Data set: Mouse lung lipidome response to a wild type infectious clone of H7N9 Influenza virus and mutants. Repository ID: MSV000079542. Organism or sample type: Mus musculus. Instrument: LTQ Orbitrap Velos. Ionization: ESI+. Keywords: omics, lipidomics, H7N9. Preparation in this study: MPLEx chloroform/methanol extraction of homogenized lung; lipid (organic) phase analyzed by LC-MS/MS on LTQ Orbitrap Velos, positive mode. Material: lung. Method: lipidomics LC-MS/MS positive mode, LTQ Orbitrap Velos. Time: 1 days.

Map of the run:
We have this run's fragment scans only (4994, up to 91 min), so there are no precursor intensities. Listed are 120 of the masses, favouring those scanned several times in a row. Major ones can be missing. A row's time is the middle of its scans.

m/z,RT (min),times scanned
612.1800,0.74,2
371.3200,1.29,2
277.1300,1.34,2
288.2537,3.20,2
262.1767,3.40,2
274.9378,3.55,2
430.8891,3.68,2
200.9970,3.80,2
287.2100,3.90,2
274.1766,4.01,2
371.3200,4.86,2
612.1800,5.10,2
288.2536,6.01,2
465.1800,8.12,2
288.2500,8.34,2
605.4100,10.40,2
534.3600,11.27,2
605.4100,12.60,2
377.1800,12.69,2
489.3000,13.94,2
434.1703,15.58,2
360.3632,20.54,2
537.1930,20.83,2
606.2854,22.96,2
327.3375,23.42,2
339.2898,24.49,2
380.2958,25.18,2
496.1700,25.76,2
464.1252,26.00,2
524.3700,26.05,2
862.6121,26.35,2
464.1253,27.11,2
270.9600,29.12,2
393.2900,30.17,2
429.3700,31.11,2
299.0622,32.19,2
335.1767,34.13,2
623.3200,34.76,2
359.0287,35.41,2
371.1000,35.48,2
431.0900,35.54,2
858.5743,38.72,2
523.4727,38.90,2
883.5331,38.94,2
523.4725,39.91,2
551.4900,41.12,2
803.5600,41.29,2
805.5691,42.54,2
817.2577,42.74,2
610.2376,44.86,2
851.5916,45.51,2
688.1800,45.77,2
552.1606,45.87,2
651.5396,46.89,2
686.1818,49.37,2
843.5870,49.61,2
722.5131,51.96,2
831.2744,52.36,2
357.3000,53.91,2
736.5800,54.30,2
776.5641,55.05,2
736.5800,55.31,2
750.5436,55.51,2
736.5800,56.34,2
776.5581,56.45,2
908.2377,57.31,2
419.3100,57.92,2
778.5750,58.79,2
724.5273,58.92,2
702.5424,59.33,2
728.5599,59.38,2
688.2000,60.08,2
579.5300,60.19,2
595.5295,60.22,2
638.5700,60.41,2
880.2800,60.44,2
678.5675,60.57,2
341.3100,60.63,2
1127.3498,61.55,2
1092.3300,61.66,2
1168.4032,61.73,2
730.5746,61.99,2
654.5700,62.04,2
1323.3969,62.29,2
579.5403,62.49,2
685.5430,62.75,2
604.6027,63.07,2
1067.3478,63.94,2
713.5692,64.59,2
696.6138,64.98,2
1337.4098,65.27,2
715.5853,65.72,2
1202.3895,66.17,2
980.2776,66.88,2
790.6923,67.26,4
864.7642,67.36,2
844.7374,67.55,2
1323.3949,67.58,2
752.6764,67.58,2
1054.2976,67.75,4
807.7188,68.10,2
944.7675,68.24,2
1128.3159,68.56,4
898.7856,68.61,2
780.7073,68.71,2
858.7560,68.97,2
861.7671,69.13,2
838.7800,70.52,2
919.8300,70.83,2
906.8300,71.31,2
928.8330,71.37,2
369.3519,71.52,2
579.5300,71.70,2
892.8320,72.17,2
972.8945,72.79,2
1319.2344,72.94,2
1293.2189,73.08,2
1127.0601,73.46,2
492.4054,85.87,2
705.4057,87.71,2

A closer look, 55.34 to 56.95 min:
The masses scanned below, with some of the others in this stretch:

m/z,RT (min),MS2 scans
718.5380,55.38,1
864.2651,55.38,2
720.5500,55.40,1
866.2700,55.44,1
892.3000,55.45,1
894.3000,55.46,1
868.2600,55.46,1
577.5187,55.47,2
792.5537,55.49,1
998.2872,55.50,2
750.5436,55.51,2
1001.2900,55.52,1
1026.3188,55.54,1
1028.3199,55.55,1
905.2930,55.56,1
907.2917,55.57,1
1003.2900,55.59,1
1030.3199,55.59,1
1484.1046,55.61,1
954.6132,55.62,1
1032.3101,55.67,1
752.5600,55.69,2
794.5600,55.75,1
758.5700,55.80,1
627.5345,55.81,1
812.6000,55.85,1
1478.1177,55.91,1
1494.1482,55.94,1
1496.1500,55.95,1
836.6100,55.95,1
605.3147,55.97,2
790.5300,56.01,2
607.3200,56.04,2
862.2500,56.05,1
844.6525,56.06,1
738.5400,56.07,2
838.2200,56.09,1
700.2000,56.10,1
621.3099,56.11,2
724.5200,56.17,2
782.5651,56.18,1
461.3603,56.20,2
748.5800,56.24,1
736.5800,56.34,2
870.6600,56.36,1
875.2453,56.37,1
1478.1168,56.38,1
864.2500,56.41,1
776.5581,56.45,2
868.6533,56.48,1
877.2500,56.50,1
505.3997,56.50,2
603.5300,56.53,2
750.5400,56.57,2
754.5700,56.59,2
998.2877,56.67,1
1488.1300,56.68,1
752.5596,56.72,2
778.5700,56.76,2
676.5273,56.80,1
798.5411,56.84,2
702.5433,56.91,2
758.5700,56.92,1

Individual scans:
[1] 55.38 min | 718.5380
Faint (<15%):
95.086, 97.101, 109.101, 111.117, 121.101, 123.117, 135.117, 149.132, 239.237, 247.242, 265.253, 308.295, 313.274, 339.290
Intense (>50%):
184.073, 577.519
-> The ion is C39H77NO8P+. Estimated probability 1.00. Class: Glycerophospholipids.
Peak formulas, by exact mass:
  95.086 = C7H11+
  97.101 = C7H13+
  109.101 = C8H13+
  121.101 = C9H13+
  123.117 = C9H15+
  135.117 = C10H15+
  184.073 = C5H15NO4P+
  239.237 = C16H31O+
  265.253 = C18H33O+
  308.295 = C20H38NO+
  577.519 = C37H69O4+

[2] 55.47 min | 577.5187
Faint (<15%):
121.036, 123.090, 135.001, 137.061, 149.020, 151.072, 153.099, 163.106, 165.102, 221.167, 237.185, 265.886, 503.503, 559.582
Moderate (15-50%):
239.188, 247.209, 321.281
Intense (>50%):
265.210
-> The ion is C37H69O4+. This scan alone may not settle the call.

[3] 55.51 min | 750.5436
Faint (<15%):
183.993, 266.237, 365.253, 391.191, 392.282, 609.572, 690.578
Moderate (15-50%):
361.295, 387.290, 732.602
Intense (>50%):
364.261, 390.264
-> Ion formula probably C43H77NO7P+. Estimated probability 0.79.
Peak formulas, by exact mass:
  364.261 = C18H39NO4P+
  387.290 = C25H39O3+
  390.264 = C23H36NO4+

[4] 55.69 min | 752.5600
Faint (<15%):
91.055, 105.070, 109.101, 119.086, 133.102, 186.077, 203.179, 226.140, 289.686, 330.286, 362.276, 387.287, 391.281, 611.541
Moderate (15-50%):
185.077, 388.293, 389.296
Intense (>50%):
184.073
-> Ion formula probably C43H79NO7P+. Estimated probability 0.81. Class: Glycerophospholipids.
Peak formulas, by exact mass:
  91.055 = C7H7+
  105.070 = C8H9+
  109.101 = C8H13+
  119.086 = C9H11+
  133.102 = C10H13+
  184.073 = C5H15NO4P+
  203.179 = C15H23+
  611.541 = C41H71O3+

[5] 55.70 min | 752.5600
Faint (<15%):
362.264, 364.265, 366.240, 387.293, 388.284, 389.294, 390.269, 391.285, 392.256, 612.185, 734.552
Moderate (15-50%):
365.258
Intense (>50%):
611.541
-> [M+H]+ of PE O-38:5, C43H78NO7P. Estimated probability 0.98.
Peak formulas, by exact mass:
  364.265 = C25H34NO+
  365.258 = C21H35NO4+•
  366.240 = C17H37NO5P+
  388.284 = C24H38NO3+
  391.285 = C24H39O4+
  392.256 = C19H39NO5P+
  611.541 = C41H71O3+
  734.552 = C43H77NO6P+ (loss of H2O)

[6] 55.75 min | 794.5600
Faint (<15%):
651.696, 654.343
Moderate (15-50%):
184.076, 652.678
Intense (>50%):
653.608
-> Ion formula probably C45H79NO8P+. The selected precursor is its M+2 isotope peak.

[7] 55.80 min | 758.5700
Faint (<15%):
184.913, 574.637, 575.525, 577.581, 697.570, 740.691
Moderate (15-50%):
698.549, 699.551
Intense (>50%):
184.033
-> Ion formula probably C42H81NO8P+. This scan alone may not settle the call.

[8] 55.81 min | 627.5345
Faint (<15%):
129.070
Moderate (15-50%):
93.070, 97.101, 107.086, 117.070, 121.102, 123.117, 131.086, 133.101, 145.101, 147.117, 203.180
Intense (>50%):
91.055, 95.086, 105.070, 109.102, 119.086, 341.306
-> Ion formula probably C41H71O4+.
Peak formulas, by exact mass:
  91.055 = C7H7+
  93.070 = C7H9+
  95.086 = C7H11+
  97.101 = C7H13+
  105.070 = C8H9+
  107.086 = C8H11+
  109.102 = C8H13+
  117.070 = C9H9+
  119.086 = C9H11+
  121.102 = C9H13+
  123.117 = C9H15+
  129.070 = C10H9+
  131.086 = C10H11+
  133.101 = C10H13+
  145.101 = C11H13+
  147.117 = C11H15+
  203.180 = C15H23+
  341.306 = C21H41O3+

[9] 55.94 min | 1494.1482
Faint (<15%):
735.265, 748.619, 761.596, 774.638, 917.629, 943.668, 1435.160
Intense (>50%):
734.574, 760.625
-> Ion formula probably C80H164N2NaO16P2+. This ion alone may not settle the call. Much of the strong signal is not assigned to this ion.

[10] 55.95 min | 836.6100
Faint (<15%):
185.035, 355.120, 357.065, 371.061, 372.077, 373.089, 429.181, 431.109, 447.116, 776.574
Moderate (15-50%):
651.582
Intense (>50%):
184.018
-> Ion formula probably C44H86NO13+. This scan alone may not settle the call. Much of the strong signal is not assigned to this ion.

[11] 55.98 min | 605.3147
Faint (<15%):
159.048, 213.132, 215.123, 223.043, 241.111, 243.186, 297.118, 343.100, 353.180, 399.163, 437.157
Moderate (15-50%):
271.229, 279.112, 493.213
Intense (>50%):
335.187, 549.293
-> The ion is C33H51O6P2+. This scan alone may not settle the call.

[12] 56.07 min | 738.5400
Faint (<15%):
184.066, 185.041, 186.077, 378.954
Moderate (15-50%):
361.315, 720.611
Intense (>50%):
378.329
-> Likely formula C42H76NO7P ([M+H]+, ion C42H77NO7P+). Estimated probability 0.82. Class: Glycerophospholipids. This scan alone may not settle the call.

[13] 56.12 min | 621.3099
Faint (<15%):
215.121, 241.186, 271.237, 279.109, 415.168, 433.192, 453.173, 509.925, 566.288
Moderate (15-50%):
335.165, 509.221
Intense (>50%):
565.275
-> The ion is C33H51O7P2+. This scan alone may not settle the call. Much of the strong signal is not assigned to this ion.

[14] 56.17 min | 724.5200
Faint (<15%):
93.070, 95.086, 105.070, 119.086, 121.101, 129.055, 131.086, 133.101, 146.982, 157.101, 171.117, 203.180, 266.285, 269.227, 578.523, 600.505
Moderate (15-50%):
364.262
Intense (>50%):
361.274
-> Fragments with one fitting formula: 133.101 C10H13+, 129.055 C6H9O3+, 119.086 C9H11+. No confident formula. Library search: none.

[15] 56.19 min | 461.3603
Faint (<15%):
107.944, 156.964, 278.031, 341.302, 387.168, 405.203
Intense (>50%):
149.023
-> Likely formula C29H48O4 ([M+H]+, ion C29H49O4+). Estimated probability 0.84. Class: Benzene and substituted derivatives. This scan alone may not settle the call.
Peak formulas, by exact mass:
  149.023 = C8H5O3+
Candidates for C29H48O4 [M+H]+, with the chance of each:
  1-O-decyl 2-O-undecyl benzene-1,2-dicarboxylate, CCCCCCCCCCCOC(=O)c1ccccc1C(=O)OCCCCCCCCCC: 20%
  CCCCCCCCCCCCCCOC(=O)c1ccccc1C(=O)OC(C(C)C)C(C)C: 3%
  2-O-heptan-2-yl 1-O-tetradecyl benzene-1,2-dicarboxylate, CCCCCCCCCCCCCCOC(=O)c1ccccc1C(=O)OC(C)CCCCC: 3%
  other: 74%

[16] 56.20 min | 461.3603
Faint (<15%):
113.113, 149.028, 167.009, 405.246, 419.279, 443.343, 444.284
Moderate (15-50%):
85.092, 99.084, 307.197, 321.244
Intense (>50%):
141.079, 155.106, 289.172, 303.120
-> Ion formula probably C29H49O4+. This scan alone may not settle the call. Much of the strong signal is not assigned to this ion.

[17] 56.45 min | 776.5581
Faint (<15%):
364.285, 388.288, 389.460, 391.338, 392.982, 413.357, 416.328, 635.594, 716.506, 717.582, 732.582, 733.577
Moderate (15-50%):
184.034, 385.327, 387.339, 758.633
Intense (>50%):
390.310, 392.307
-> Ion formula probably C45H79NO7P+.

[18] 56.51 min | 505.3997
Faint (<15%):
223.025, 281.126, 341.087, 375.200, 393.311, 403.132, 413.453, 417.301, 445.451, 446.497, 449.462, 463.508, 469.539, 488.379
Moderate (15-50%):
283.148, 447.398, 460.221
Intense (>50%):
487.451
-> Ion formula probably C30H53N2O4+. This scan alone may not settle the call.

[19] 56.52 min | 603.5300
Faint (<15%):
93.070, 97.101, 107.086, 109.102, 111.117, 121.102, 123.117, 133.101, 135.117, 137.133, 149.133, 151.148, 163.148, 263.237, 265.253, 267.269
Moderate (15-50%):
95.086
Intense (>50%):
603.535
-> Fragments with one fitting formula: 163.148 C12H19+, 151.148 C11H19+, 149.133 C11H17+, 137.133 C10H17+, 135.117 C10H15+, 133.101 C10H13+, 123.117 C9H15+, 121.102 C9H13+, 111.117 C8H15+, 109.102 C8H13+, 107.086 C8H11+, 97.101 C7H13+, 95.086 C7H11+, 93.070 C7H9+. No confident formula. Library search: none.

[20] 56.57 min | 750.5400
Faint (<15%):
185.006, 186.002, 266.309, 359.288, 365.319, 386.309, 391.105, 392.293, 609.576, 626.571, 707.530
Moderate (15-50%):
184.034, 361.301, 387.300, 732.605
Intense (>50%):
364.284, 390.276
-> Ion formula probably C43H77NO7P+. This scan alone may not settle the call.

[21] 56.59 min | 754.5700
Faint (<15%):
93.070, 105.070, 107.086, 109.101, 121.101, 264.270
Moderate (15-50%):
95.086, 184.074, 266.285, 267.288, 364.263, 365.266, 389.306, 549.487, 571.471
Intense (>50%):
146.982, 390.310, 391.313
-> Fragments with one fitting formula: 121.101 C9H13+, 109.101 C8H13+, 107.086 C8H11+, 105.070 C8H9+, 95.086 C7H11+, 93.070 C7H9+. Tentative formulas, best first: C41H82NNaO7P+ 0.16. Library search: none.

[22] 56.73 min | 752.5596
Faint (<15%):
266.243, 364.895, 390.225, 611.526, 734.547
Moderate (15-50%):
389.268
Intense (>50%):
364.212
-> Ion formula probably C43H79NO7P+.

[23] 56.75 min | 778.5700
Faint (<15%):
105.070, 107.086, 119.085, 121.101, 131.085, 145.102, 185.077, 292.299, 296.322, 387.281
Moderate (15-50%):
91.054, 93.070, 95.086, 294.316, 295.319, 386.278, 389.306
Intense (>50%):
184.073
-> Fragments with one fitting formula: 145.102 C11H13+, 131.085 C10H11+, 121.101 C9H13+, 119.085 C9H11+, 107.086 C8H11+, 105.070 C8H9+, 95.086 C7H11+, 93.070 C7H9+, 91.054 C7H7+. No confident formula. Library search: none.

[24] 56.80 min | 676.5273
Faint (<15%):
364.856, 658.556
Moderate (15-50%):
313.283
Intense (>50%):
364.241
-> Ion formula probably C37H75NO7P+. Estimated probability 0.86. Class: Glycerophospholipids. This scan alone may not settle the call.

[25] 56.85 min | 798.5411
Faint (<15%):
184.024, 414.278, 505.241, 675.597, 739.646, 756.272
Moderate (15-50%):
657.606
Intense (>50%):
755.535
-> Likely formula C45H78NO7P ([M+Na]+, ion C45H78NNaO7P+). Estimated probability 0.82. Class: Glycerophospholipids. This scan alone may not settle the call.
Peak formulas, by exact mass:
  755.535 = C44H77NaO6P+ (loss of HNCO)

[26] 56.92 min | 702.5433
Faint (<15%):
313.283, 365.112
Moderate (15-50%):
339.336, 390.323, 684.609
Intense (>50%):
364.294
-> The ion is C39H77NO7P+. This scan alone may not settle the call.

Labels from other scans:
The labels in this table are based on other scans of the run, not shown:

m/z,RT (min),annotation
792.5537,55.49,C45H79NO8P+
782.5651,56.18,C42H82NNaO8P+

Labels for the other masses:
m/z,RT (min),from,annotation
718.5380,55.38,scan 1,C39H77NO8P+
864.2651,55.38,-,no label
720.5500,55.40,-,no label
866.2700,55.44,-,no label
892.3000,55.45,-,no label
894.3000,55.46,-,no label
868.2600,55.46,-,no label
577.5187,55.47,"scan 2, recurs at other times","probably C37H69O4+ (perhaps background, or a peak's tail)"
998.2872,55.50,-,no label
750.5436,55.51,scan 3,tentatively C43H77NO7P+
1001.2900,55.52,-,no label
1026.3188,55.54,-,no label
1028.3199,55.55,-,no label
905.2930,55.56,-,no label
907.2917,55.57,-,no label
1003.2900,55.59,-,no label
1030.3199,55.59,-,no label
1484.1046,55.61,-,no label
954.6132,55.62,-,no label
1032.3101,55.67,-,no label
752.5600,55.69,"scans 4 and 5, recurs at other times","PE O-38:5, C43H78NO7P [M+H]+ (perhaps background, or a peak's tail)"
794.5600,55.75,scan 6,perhaps an isotope peak of C45H79NO8P+
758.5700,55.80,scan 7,tentatively C42H81NO8P+
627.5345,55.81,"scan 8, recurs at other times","tentatively C41H71O4+ (perhaps background, or a peak's tail)"
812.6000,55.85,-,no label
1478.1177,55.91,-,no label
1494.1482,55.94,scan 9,tentatively C80H164N2NaO16P2+ (the spectrum may be mixed)
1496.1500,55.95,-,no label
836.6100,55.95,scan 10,tentatively C44H86NO13+ (the spectrum may be mixed)
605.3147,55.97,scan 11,probably C33H51O6P2+
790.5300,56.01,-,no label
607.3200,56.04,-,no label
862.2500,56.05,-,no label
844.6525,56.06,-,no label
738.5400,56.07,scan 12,probably C42H76NO7P [M+H]+
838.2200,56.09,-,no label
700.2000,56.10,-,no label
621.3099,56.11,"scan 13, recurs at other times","probably C33H51O7P2+ (the spectrum may be mixed) (perhaps background, or a peak's tail)"
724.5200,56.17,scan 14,no label
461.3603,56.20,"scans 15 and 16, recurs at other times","probably C29H48O4 [M+H]+ (perhaps background, or a peak's tail)"
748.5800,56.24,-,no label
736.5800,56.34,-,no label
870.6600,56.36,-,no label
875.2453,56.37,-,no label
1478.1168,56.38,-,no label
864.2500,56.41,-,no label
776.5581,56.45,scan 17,tentatively C45H79NO7P+
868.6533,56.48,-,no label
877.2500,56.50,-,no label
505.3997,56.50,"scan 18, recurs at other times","tentatively C30H53N2O4+ (perhaps background, or a peak's tail)"
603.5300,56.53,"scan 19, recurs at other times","no label (perhaps background, or a peak's tail)"
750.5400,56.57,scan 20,tentatively C43H77NO7P+
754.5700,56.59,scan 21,no label
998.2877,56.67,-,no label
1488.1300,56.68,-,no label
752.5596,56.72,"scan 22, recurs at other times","tentatively C43H79NO7P+ (perhaps background, or a peak's tail)"
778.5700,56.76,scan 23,no label
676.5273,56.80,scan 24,tentatively C37H75NO7P+
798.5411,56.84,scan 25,probably C45H78NO7P [M+Na]+
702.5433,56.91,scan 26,probably C39H77NO7P+
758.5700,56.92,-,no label